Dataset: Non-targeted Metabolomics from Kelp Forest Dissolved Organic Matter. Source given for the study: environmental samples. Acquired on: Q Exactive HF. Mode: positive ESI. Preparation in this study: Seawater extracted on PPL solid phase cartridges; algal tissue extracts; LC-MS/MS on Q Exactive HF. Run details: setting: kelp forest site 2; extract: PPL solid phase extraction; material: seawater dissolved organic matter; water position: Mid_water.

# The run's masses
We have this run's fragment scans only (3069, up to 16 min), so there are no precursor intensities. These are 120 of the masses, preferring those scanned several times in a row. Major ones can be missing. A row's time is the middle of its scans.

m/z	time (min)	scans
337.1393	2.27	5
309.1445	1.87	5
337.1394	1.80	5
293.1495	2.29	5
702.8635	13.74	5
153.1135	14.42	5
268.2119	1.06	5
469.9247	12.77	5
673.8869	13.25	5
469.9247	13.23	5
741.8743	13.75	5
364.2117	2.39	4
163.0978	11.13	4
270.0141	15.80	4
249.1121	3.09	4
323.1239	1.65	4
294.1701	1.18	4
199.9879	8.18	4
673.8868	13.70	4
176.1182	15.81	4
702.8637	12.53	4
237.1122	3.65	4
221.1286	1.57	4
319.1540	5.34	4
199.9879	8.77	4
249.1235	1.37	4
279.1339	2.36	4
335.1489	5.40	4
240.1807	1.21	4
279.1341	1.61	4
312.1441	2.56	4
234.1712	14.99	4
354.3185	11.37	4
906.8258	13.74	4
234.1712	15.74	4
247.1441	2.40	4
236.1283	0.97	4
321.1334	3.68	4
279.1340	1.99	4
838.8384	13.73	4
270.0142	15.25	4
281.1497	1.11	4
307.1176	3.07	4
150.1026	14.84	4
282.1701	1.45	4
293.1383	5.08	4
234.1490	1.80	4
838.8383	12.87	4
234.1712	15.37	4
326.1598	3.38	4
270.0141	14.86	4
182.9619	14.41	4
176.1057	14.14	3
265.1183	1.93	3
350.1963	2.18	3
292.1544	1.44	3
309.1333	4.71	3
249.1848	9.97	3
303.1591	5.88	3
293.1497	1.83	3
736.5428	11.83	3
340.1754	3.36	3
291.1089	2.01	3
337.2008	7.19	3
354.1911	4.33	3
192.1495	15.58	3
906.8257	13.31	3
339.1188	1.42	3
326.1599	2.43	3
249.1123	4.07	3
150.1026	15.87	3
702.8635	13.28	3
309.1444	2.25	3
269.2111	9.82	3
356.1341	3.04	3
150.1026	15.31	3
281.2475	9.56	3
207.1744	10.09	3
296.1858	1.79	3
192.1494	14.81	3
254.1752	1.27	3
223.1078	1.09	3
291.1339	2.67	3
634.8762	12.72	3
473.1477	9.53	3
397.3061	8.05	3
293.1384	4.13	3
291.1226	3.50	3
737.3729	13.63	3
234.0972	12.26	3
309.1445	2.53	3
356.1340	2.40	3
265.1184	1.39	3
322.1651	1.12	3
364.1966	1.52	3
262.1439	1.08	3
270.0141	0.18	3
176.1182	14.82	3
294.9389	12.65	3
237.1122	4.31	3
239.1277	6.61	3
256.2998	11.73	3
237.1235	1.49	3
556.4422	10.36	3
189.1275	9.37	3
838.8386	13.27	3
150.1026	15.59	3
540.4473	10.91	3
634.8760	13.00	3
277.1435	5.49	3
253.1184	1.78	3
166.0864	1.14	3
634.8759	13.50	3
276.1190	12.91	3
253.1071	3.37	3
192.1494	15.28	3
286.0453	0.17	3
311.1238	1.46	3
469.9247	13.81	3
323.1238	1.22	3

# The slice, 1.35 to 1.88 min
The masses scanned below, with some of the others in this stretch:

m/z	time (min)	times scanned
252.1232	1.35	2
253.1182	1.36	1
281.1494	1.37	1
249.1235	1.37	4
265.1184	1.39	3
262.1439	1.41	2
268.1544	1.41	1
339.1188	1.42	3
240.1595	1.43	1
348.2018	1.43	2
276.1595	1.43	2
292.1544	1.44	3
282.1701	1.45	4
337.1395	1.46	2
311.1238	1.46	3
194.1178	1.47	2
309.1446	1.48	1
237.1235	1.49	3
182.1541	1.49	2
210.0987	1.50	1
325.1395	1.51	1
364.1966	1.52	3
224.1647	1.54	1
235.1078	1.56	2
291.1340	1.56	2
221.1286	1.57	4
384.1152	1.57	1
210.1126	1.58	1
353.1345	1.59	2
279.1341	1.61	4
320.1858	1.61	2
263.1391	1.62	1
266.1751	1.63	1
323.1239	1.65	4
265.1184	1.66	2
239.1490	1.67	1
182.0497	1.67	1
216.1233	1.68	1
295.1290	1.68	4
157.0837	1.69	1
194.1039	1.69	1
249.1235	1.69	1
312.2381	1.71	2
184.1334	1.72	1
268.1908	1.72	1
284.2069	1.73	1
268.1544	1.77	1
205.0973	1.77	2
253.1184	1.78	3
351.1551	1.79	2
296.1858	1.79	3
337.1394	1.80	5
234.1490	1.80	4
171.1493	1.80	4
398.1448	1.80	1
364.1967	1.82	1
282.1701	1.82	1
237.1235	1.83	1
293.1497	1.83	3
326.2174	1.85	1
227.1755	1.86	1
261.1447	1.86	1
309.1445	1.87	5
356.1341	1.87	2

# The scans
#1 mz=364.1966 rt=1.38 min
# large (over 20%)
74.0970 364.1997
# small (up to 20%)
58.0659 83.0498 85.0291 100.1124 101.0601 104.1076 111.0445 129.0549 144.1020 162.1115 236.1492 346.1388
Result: Ranked ion formulas (unconfirmed): C16H30NO8+ 0.77. Under C16H30NO8+: fragments: 236.1492 C10H22NO5+, 129.0549 C6H9O3+, 111.0445 C6H7O2+, 101.0601 C5H9O2+, 85.0291 C4H5O2+, 83.0498 C5H7O+.

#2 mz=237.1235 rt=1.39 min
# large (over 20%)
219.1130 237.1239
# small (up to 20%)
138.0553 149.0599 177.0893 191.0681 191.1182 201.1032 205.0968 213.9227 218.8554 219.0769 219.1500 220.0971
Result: Composition C12H17N2O3+; not identified further.
Peak formulas, by exact mass:
  m/z 237.1239 C12H17N2O3+ precursor
  m/z 220.0971 C12H14NO3+ (loss of NH3)
  m/z 219.1130 C12H15N2O2+ (loss of H2O)
  m/z 205.0968 C11H13N2O2+ (loss of CH4O)
  m/z 201.1032 C12H13N2O+ (loss of 2 H2O)
  m/z 191.1182 C11H15N2O+ (loss of CH2O2)
  m/z 149.0599 C9H9O2+ (loss of C3H8N2O)
  m/z 138.0553 C7H8NO2+ (loss of C5H9NO)

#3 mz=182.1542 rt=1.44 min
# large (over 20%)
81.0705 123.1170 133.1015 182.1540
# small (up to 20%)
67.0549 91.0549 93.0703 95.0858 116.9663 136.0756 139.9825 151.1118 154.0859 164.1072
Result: Composition C11H20NO+; not identified further.
Peak formulas, by exact mass:
  m/z 182.1540 C11H20NO+ precursor
  m/z 151.1118 C10H15O+ (loss of CH5N)
  m/z 133.1015 C10H13+
  m/z 123.1170 C9H15+ (loss of C2H5NO)
  m/z 95.0858 C7H11+ (loss of C4H9NO)
  m/z 93.0703 C7H9+ (loss of C4H11NO)
  m/z 91.0549 C7H7+
  m/z 81.0705 C6H9+ (loss of C5H11NO)
  m/z 67.0549 C5H7+ (loss of C6H13NO)

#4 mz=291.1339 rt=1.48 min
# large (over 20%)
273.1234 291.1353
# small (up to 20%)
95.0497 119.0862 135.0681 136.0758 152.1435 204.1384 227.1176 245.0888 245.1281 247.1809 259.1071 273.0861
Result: Composition C15H19N2O4+; not identified further.
Peak formulas, by exact mass:
  m/z 291.1353 C15H19N2O4+ precursor
  m/z 273.1234 C15H17N2O3+ (loss of H2O)
  m/z 227.1176 C14H15N2O+ (loss of CH2O2 + H2O)
  m/z 204.1384 C13H18NO+ (loss of C2HNO3)
  m/z 136.0758 C8H10NO+ (loss of C7H9NO3)
  m/z 135.0681 C8H9NO+•
  m/z 119.0862 C9H11+ (loss of C6H8N2O4)
  m/z 95.0497 C6H7O+ (loss of C9H12N2O3)

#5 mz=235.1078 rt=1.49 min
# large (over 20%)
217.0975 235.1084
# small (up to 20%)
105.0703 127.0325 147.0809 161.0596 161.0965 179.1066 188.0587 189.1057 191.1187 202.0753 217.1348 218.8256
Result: Composition C12H15N2O3+; not identified further.
Peak formulas, by exact mass:
  m/z 235.1084 C12H15N2O3+ precursor
  m/z 217.0975 C12H13N2O2+ (loss of H2O)
  m/z 191.1187 C11H15N2O+ (loss of CO2)
  m/z 179.1066 C11H15O2+ (loss of CN2O)
  m/z 161.0965 C11H13O+ (loss of CH2N2O2)
  m/z 161.0596 C10H9O2+ (loss of C2H6N2O)
  m/z 147.0809 C10H11O+ (loss of C2H4N2O2)
  m/z 105.0703 C8H9+ (loss of C4H6N2O3)

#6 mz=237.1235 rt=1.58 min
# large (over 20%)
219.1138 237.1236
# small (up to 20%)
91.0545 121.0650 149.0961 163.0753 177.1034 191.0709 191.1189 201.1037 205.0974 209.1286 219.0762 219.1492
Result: Composition C12H17N2O3+; not identified further.
Peak formulas, by exact mass:
  m/z 237.1236 C12H17N2O3+ precursor
  m/z 219.1138 C12H15N2O2+ (loss of H2O)
  m/z 209.1286 C11H17N2O2+ (loss of CO)
  m/z 205.0974 C11H13N2O2+ (loss of CH4O)
  m/z 201.1037 C12H13N2O+ (loss of 2 H2O)
  m/z 191.1189 C11H15N2O+ (loss of CH2O2)
  m/z 191.0709 C11H11O3+ (loss of CH6N2)
  m/z 177.1034 C10H13N2O+ (loss of C2H4O2)
  m/z 163.0753 C10H11O2+ (loss of C2H6N2O)
  m/z 149.0961 C10H13O+ (loss of C2H4N2O2)
  m/z 121.0650 C8H9O+ (loss of C4H8N2O2)
  m/z 91.0545 C7H7+ (loss of C5H10N2O3)

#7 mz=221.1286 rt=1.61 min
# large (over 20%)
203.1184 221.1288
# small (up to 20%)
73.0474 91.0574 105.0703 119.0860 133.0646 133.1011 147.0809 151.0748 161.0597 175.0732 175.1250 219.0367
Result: Composition C12H17N2O2+; not identified further.
Peak formulas, by exact mass:
  m/z 221.1288 C12H17N2O2+ precursor
  m/z 203.1184 C12H15N2O+ (loss of H2O)
  m/z 161.0597 C10H9O2+ (loss of C2H8N2)
  m/z 147.0809 C10H11O+ (loss of C2H6N2O)
  m/z 133.1011 C10H13+ (loss of C2H4N2O2)
  m/z 133.0646 C9H9O+ (loss of C3H8N2O)
  m/z 119.0860 C9H11+ (loss of C3H6N2O2)
  m/z 105.0703 C8H9+ (loss of C4H8N2O2)

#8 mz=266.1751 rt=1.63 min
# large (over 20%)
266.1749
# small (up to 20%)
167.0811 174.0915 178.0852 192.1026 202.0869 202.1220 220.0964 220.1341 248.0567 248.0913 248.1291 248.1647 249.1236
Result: Likely formula C15H23NO3 ([M+H]+, ion C15H24NO3+).

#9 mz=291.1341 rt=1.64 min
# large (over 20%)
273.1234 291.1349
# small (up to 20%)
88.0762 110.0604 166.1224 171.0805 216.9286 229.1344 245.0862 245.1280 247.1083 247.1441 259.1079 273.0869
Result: Likely formula C15H18N2O4 ([M+H]+, ion C15H19N2O4+).
Peak formulas, by exact mass:
  m/z 291.1349 C15H19N2O4+ precursor
  m/z 273.1234 C15H17N2O3+ (loss of H2O)
  m/z 259.1079 C14H15N2O3+ (loss of CH4O)
  m/z 247.1441 C14H19N2O2+ (loss of CO2)
  m/z 247.1083 C13H15N2O3+ (loss of C2H4O)
  m/z 229.1344 C14H17N2O+ (loss of CH2O3)
  m/z 171.0805 C12H11O+ (loss of C3H8N2O3)
  m/z 166.1224 C10H16NO+ (loss of C5H3NO3)
  m/z 110.0604 C6H8NO+ (loss of C9H11NO3)
  m/z 88.0762 C4H10NO+

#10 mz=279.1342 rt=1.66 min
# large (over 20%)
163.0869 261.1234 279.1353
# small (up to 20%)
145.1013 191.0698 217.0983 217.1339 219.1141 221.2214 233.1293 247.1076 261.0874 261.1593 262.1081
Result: Composition C14H19N2O4+; not identified further.
Peak formulas, by exact mass:
  m/z 279.1353 C14H19N2O4+ precursor
  m/z 262.1081 C14H16NO4+ (loss of NH3)
  m/z 261.1234 C14H17N2O3+ (loss of H2O)
  m/z 247.1076 C13H15N2O3+ (loss of CH4O)
  m/z 233.1293 C13H17N2O2+ (loss of CH2O2)
  m/z 219.1141 C12H15N2O2+ (loss of C2H4O2)
  m/z 217.1339 C13H17N2O+ (loss of CH2O3)
  m/z 217.0983 C12H13N2O2+ (loss of C2H6O2)
  m/z 163.0869 C9H11N2O+ (loss of C5H8O3)
  m/z 145.1013 C11H13+ (loss of C3H6N2O4)

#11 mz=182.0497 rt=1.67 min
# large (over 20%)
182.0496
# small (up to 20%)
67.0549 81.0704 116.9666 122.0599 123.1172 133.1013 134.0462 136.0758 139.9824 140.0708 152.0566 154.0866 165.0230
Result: Likely formula C6H7N5S ([M+H]+, ion C6H8N5S+).

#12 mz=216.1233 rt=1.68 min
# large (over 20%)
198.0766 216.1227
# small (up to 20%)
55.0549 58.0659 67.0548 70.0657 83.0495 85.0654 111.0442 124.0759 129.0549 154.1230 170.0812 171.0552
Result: Composition C10H18NO4+; not identified further.
Peak formulas, by exact mass:
  m/z 216.1227 C10H18NO4+ precursor
  m/z 170.0812 C8H12NO3+ (loss of C2H6O)
  m/z 154.1230 C9H16NO+ (loss of CH2O3)
  m/z 129.0549 C6H9O3+ (loss of C4H9NO)
  m/z 124.0759 C7H10NO+ (loss of C3H8O3)
  m/z 111.0442 C6H7O2+ (loss of C4H11NO2)
  m/z 85.0654 C5H9O+ (loss of C5H9NO3)
  m/z 83.0495 C5H7O+ (loss of C5H11NO3)
  m/z 70.0657 C4H8N+ (loss of C6H10O4)
  m/z 67.0548 C5H7+ (loss of C5H11NO4)
  m/z 58.0659 C3H8N+ (loss of C7H10O4)
  m/z 55.0549 C4H7+ (loss of C6H11NO4)

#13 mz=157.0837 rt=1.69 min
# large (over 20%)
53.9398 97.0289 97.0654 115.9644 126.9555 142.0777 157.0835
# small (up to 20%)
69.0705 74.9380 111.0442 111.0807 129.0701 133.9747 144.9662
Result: Fragments with one fitting formula: 111.0442 C6H7O2+, 97.0289 C5H5O2+.

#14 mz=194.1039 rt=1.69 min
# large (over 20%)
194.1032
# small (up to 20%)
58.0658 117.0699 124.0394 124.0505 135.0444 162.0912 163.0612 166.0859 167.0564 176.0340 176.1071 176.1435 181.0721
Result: Likely formula C8H11N5O ([M+H]+, ion C8H12N5O+).

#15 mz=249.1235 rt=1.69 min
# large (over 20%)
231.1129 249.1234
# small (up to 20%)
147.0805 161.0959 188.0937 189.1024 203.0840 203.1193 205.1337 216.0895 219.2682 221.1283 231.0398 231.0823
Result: Composition C13H17N2O3+; not identified further.
Peak formulas, by exact mass:
  m/z 249.1234 C13H17N2O3+ precursor
  m/z 231.1129 C13H15N2O2+ (loss of H2O)
  m/z 205.1337 C12H17N2O+ (loss of CO2)
  m/z 203.1193 C12H15N2O+ (loss of CH2O2)
  m/z 189.1024 C11H13N2O+ (loss of C2H4O2)
  m/z 161.0959 C11H13O+ (loss of C2H4N2O2)
  m/z 147.0805 C10H11O+ (loss of C3H6N2O2)
Structure candidates for C13H16N2O3 [M+H]+, most likely first:
  CC1=C(N2CC2)C(=O)C(CCO)=C(N2CC2)C1=O, p=7%
  Cc1c(CO)c2c(n1C)C(=O)C=C(N(C)C)C2=O, p=7%
  other, p=86%

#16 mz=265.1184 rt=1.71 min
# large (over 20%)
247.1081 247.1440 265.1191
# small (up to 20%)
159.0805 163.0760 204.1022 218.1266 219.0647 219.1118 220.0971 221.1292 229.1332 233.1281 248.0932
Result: Composition C13H17N2O4+; not identified further.
Peak formulas, by exact mass:
  m/z 265.1191 C13H17N2O4+ precursor
  m/z 248.0932 C13H14NO4+ (loss of NH3)
  m/z 247.1081 C13H15N2O3+ (loss of H2O)
  m/z 221.1292 C12H17N2O2+ (loss of CO2)
  m/z 220.0971 C12H14NO3+ (loss of CH3NO)
  m/z 204.1022 C12H14NO2+ (loss of CH3NO2)
  m/z 163.0760 C10H11O2+ (loss of C3H6N2O2)
  m/z 159.0805 C11H11O+ (loss of C2H6N2O3)

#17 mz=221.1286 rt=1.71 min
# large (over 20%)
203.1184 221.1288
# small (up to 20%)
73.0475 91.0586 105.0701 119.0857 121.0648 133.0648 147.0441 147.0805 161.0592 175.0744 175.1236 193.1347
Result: Composition C12H17N2O2+; not identified further.
Peak formulas, by exact mass:
  m/z 221.1288 C12H17N2O2+ precursor
  m/z 203.1184 C12H15N2O+ (loss of H2O)
  m/z 193.1347 C11H17N2O+ (loss of CO)
  m/z 175.1236 C11H15N2+ (loss of CH2O2)
  m/z 161.0592 C10H9O2+ (loss of C2H8N2)
  m/z 147.0805 C10H11O+ (loss of C2H6N2O)
  m/z 147.0441 C9H7O2+ (loss of C3H10N2)
  m/z 133.0648 C9H9O+ (loss of C3H8N2O)
  m/z 121.0648 C8H9O+ (loss of C4H8N2O)
  m/z 119.0857 C9H11+ (loss of C3H6N2O2)
  m/z 105.0701 C8H9+ (loss of C4H8N2O2)

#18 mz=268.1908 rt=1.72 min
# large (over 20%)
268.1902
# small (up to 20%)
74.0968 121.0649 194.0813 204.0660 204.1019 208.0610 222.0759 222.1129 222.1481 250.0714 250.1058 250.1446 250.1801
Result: Ion formula probably C15H26NO3+.

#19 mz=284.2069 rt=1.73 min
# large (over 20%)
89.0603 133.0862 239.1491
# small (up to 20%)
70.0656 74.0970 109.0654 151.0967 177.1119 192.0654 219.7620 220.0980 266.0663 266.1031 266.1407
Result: [M+NH4]+ of C12H26O6; best candidate, uncertain: 3,6,9,12,15-Pentaoxaheptadecan-1-ol, CCOCCOCCOCCOCCOCCO.
Peak formulas, by exact mass:
  m/z 239.1491 C10H23O6+ (loss of C2H7N)
  m/z 151.0967 C6H15O4+ (loss of C6H15NO2)
  m/z 133.0862 C6H13O3+
  m/z 109.0654 C7H9O+
  m/z 89.0603 C4H9O2+
Structure candidates for C12H26O6 [M+NH4]+, most likely first:
  3,6,9,12,15-Pentaoxaheptadecan-1-ol, CCOCCOCCOCCOCCOCCO, p=51%
  other, p=49%

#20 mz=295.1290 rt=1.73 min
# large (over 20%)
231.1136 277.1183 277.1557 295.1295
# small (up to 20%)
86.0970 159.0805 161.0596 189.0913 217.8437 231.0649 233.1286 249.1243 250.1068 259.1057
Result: Composition C14H19N2O5+; not identified further.
Peak formulas, by exact mass:
  m/z 295.1295 C14H19N2O5+ precursor
  m/z 277.1183 C14H17N2O4+ (loss of H2O)
  m/z 249.1243 C13H17N2O3+ (loss of CH2O2)
  m/z 233.1286 C13H17N2O2+ (loss of CH2O3)
  m/z 231.1136 C13H15N2O2+ (loss of CH2O2 + H2O)
  m/z 231.0649 C13H11O4+
  m/z 189.0913 C12H13O2+ (loss of C2H6N2O3)
  m/z 161.0596 C10H9O2+ (loss of C4H10N2O3)
  m/z 159.0805 C11H11O+ (loss of C3H8N2O4)
  m/z 86.0970 C5H12N+

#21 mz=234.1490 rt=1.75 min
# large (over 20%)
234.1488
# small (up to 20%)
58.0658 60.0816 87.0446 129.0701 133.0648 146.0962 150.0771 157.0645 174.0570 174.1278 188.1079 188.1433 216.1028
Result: Composition C14H20NO2+; not identified further.
Peak formulas, by exact mass:
  m/z 234.1488 C14H20NO2+ precursor
  m/z 188.1433 C13H18N+ (loss of CH2O2)
  m/z 188.1079 C12H14NO+ (loss of C2H6O)
  m/z 174.1278 C12H16N+ (loss of C2H4O2)
  m/z 157.0645 C11H9O+
  m/z 146.0962 C10H12N+ (loss of C4H8O2)
  m/z 133.0648 C9H9O+ (loss of C5H11NO)
  m/z 129.0701 C10H9+ (loss of C4H11NO2)
  m/z 87.0446 C4H7O2+ (loss of C10H13N)
  m/z 60.0816 C3H10N+ (loss of C11H10O2)
  m/z 58.0658 C3H8N+ (loss of C11H12O2)

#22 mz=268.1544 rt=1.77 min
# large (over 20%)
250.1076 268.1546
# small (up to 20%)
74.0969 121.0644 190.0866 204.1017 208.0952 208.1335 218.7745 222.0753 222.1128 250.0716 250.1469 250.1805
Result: Likely formula C14H21NO4 ([M+H]+, ion C14H22NO4+).

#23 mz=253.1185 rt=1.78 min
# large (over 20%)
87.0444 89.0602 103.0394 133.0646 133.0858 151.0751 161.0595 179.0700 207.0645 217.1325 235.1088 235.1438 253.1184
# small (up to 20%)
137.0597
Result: Composition C12H17N2O4+; not identified further.
Peak formulas, by exact mass:
  m/z 253.1184 C12H17N2O4+ precursor
  m/z 235.1088 C12H15N2O3+ (loss of H2O)
  m/z 179.0700 C10H11O3+ (loss of C2H6N2O)
  m/z 161.0595 C10H9O2+ (loss of C2H8N2O2)
  m/z 151.0751 C9H11O2+ (loss of C3H6N2O2)
  m/z 137.0597 C8H9O2+ (loss of C4H8N2O2)
  m/z 133.0858 C6H13O3+ (loss of C6H4N2O)
  m/z 133.0646 C9H9O+ (loss of C3H8N2O3)
  m/z 103.0394 C4H7O3+ (loss of C8H10N2O)
  m/z 89.0602 C4H9O2+ (loss of C8H8N2O2)
  m/z 87.0444 C4H7O2+ (loss of C8H10N2O2)

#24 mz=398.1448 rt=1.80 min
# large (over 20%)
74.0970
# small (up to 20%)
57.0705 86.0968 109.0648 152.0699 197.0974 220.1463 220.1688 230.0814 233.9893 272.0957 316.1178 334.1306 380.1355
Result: Ranked ion formulas (unconfirmed): C19H28NO4S2+ 0.09. Precursor loses CH2O2 + H2O to 334.1306. Fragments with one fitting formula: 109.0648 C7H9O+, 86.0968 C5H12N+, 74.0970 C4H12N+, 57.0705 C4H9+.

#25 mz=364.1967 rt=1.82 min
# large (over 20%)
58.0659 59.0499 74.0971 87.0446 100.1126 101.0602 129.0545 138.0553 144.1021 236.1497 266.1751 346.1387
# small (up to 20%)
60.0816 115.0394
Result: Ranked ion formulas (unconfirmed): C16H30NO8+ 0.67. Under C16H30NO8+: peaks explained: 266.1751 C15H24NO3+, 236.1497 C10H22NO5+, 129.0545 C6H9O3+, 115.0394 C5H7O3+, 101.0602 C5H9O2+, 87.0446 C4H7O2+, 59.0499 C3H7O+.

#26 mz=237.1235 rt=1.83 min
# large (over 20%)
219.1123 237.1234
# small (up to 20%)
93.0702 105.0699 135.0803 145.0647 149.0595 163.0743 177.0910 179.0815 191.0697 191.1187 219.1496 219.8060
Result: Composition C12H17N2O3+; not identified further.
Peak formulas, by exact mass:
  m/z 237.1234 C12H17N2O3+ precursor
  m/z 191.1187 C11H15N2O+ (loss of CH2O2)
  m/z 179.0815 C9H11N2O2+ (loss of C3H6O)
  m/z 177.0910 C11H13O2+ (loss of CH4N2O)
  m/z 149.0595 C9H9O2+ (loss of C3H8N2O)
  m/z 145.0647 C10H9O+ (loss of C2H8N2O2)
  m/z 135.0803 C9H11O+ (loss of C3H6N2O2)
  m/z 105.0699 C8H9+ (loss of C4H8N2O3)
  m/z 93.0702 C7H9+ (loss of C5H8N2O3)
Structure candidates for C12H16N2O3 [M+H]+, most likely first:
  Cyclobarbital, CCC1(C2=CCCCC2)C(=O)NC(=O)NC1=O, p=9%
  Hexobarbital, CN1C(=O)NC(=O)C(C)(C2=CCCCC2)C1=O, p=6%
  other, p=85%

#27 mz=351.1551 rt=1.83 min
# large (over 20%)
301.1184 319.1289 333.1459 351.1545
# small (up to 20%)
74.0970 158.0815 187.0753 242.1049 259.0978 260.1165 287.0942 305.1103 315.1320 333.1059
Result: Likely formula C17H22N2O6 ([M+H]+, ion C17H23N2O6+). A better scan would help confirm this.
Peak formulas, by exact mass:
  m/z 351.1545 C17H23N2O6+ precursor
  m/z 333.1459 C17H21N2O5+ (loss of H2O)
  m/z 319.1289 C16H19N2O5+ (loss of CH4O)
  m/z 301.1184 C16H17N2O4+
  m/z 260.1165 C14H16N2O3+•
  m/z 259.0978 C15H15O4+ (loss of C2H8N2O2)
  m/z 187.0753 C12H11O2+ (loss of C5H12N2O4)
  m/z 158.0815 C7H12NO3+ (loss of C10H11NO3)
  m/z 74.0970 C4H12N+

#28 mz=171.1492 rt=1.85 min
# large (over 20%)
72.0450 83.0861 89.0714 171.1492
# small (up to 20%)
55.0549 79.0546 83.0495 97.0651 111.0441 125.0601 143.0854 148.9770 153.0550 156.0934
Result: [M+H]+ of C9H18N2O; best candidate, uncertain: 3-Cyclohexyl-1,1-dimethylurea, CN(C)C(=O)NC1CCCCC1.
Peak formulas, by exact mass:
  m/z 171.1492 C9H19N2O+ precursor
  m/z 97.0651 C6H9O+ (loss of C3H10N2)
  m/z 89.0714 C3H9N2O+ (loss of C6H10)
  m/z 83.0861 C6H11+ (loss of C3H8N2O)
  m/z 83.0495 C5H7O+ (loss of C4H12N2)
  m/z 79.0546 C6H7+
  m/z 72.0450 C3H6NO+ (loss of C6H13N)
  m/z 55.0549 C4H7+ (loss of C5H12N2O)
Structure candidates for C9H18N2O [M+H]+, most likely first:
  3-Cyclohexyl-1,1-dimethylurea, CN(C)C(=O)NC1CCCCC1, p=53%
  other, p=47%

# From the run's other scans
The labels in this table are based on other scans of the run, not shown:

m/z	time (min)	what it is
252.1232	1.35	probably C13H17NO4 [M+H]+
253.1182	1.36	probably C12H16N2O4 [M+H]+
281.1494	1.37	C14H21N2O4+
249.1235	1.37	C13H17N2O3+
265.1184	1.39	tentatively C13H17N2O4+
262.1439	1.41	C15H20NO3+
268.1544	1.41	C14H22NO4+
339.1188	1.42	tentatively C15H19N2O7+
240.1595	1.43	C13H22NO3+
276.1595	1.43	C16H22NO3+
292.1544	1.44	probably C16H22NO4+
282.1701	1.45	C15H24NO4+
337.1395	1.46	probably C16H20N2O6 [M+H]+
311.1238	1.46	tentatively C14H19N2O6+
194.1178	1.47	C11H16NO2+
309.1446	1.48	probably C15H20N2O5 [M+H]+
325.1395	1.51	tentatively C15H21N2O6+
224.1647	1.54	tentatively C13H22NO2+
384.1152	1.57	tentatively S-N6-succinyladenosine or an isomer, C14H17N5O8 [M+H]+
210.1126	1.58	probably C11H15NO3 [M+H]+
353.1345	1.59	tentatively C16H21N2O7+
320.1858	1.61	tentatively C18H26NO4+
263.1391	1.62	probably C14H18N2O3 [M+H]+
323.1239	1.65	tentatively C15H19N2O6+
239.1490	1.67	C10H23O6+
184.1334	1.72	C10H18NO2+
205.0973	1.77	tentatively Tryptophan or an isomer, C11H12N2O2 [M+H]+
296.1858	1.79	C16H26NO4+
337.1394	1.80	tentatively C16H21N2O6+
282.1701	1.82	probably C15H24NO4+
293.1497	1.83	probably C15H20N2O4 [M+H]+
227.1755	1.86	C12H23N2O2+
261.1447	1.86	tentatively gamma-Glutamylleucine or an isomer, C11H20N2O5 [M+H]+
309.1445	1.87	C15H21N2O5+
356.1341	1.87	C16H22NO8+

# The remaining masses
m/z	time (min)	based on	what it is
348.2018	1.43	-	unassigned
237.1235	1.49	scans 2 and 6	C12H17N2O3+
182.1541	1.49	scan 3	C11H20NO+
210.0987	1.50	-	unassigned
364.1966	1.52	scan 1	unassigned
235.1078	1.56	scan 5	C12H15N2O3+
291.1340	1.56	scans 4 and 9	probably C15H18N2O4 [M+H]+
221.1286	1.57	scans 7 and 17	C12H17N2O2+
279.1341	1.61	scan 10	C14H19N2O4+
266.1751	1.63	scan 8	probably C15H23NO3 [M+H]+
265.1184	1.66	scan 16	C13H17N2O4+
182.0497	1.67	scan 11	probably C6H7N5S [M+H]+
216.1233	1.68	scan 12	C10H18NO4+
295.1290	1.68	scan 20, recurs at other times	C14H19N2O5+ (perhaps background, or a peak's tail)
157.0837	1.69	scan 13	unassigned
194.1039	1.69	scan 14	probably C8H11N5O [M+H]+
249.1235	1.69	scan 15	C13H17N2O3+
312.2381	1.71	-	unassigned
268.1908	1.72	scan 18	tentatively C15H26NO3+
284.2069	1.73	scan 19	tentatively 3,6,9,12,15-Pentaoxaheptadecan-1-ol, C12H26O6 [M+NH4]+, usually a lab contaminant
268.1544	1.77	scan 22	probably C14H21NO4 [M+H]+
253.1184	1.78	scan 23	C12H17N2O4+
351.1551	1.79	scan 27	probably C17H22N2O6 [M+H]+
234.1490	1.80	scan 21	C14H20NO2+
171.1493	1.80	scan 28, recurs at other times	tentatively 3-Cyclohexyl-1,1-dimethylurea, C9H18N2O [M+H]+ (perhaps background, or a peak's tail)
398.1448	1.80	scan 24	unassigned
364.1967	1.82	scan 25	unassigned
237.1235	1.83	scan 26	C12H17N2O3+
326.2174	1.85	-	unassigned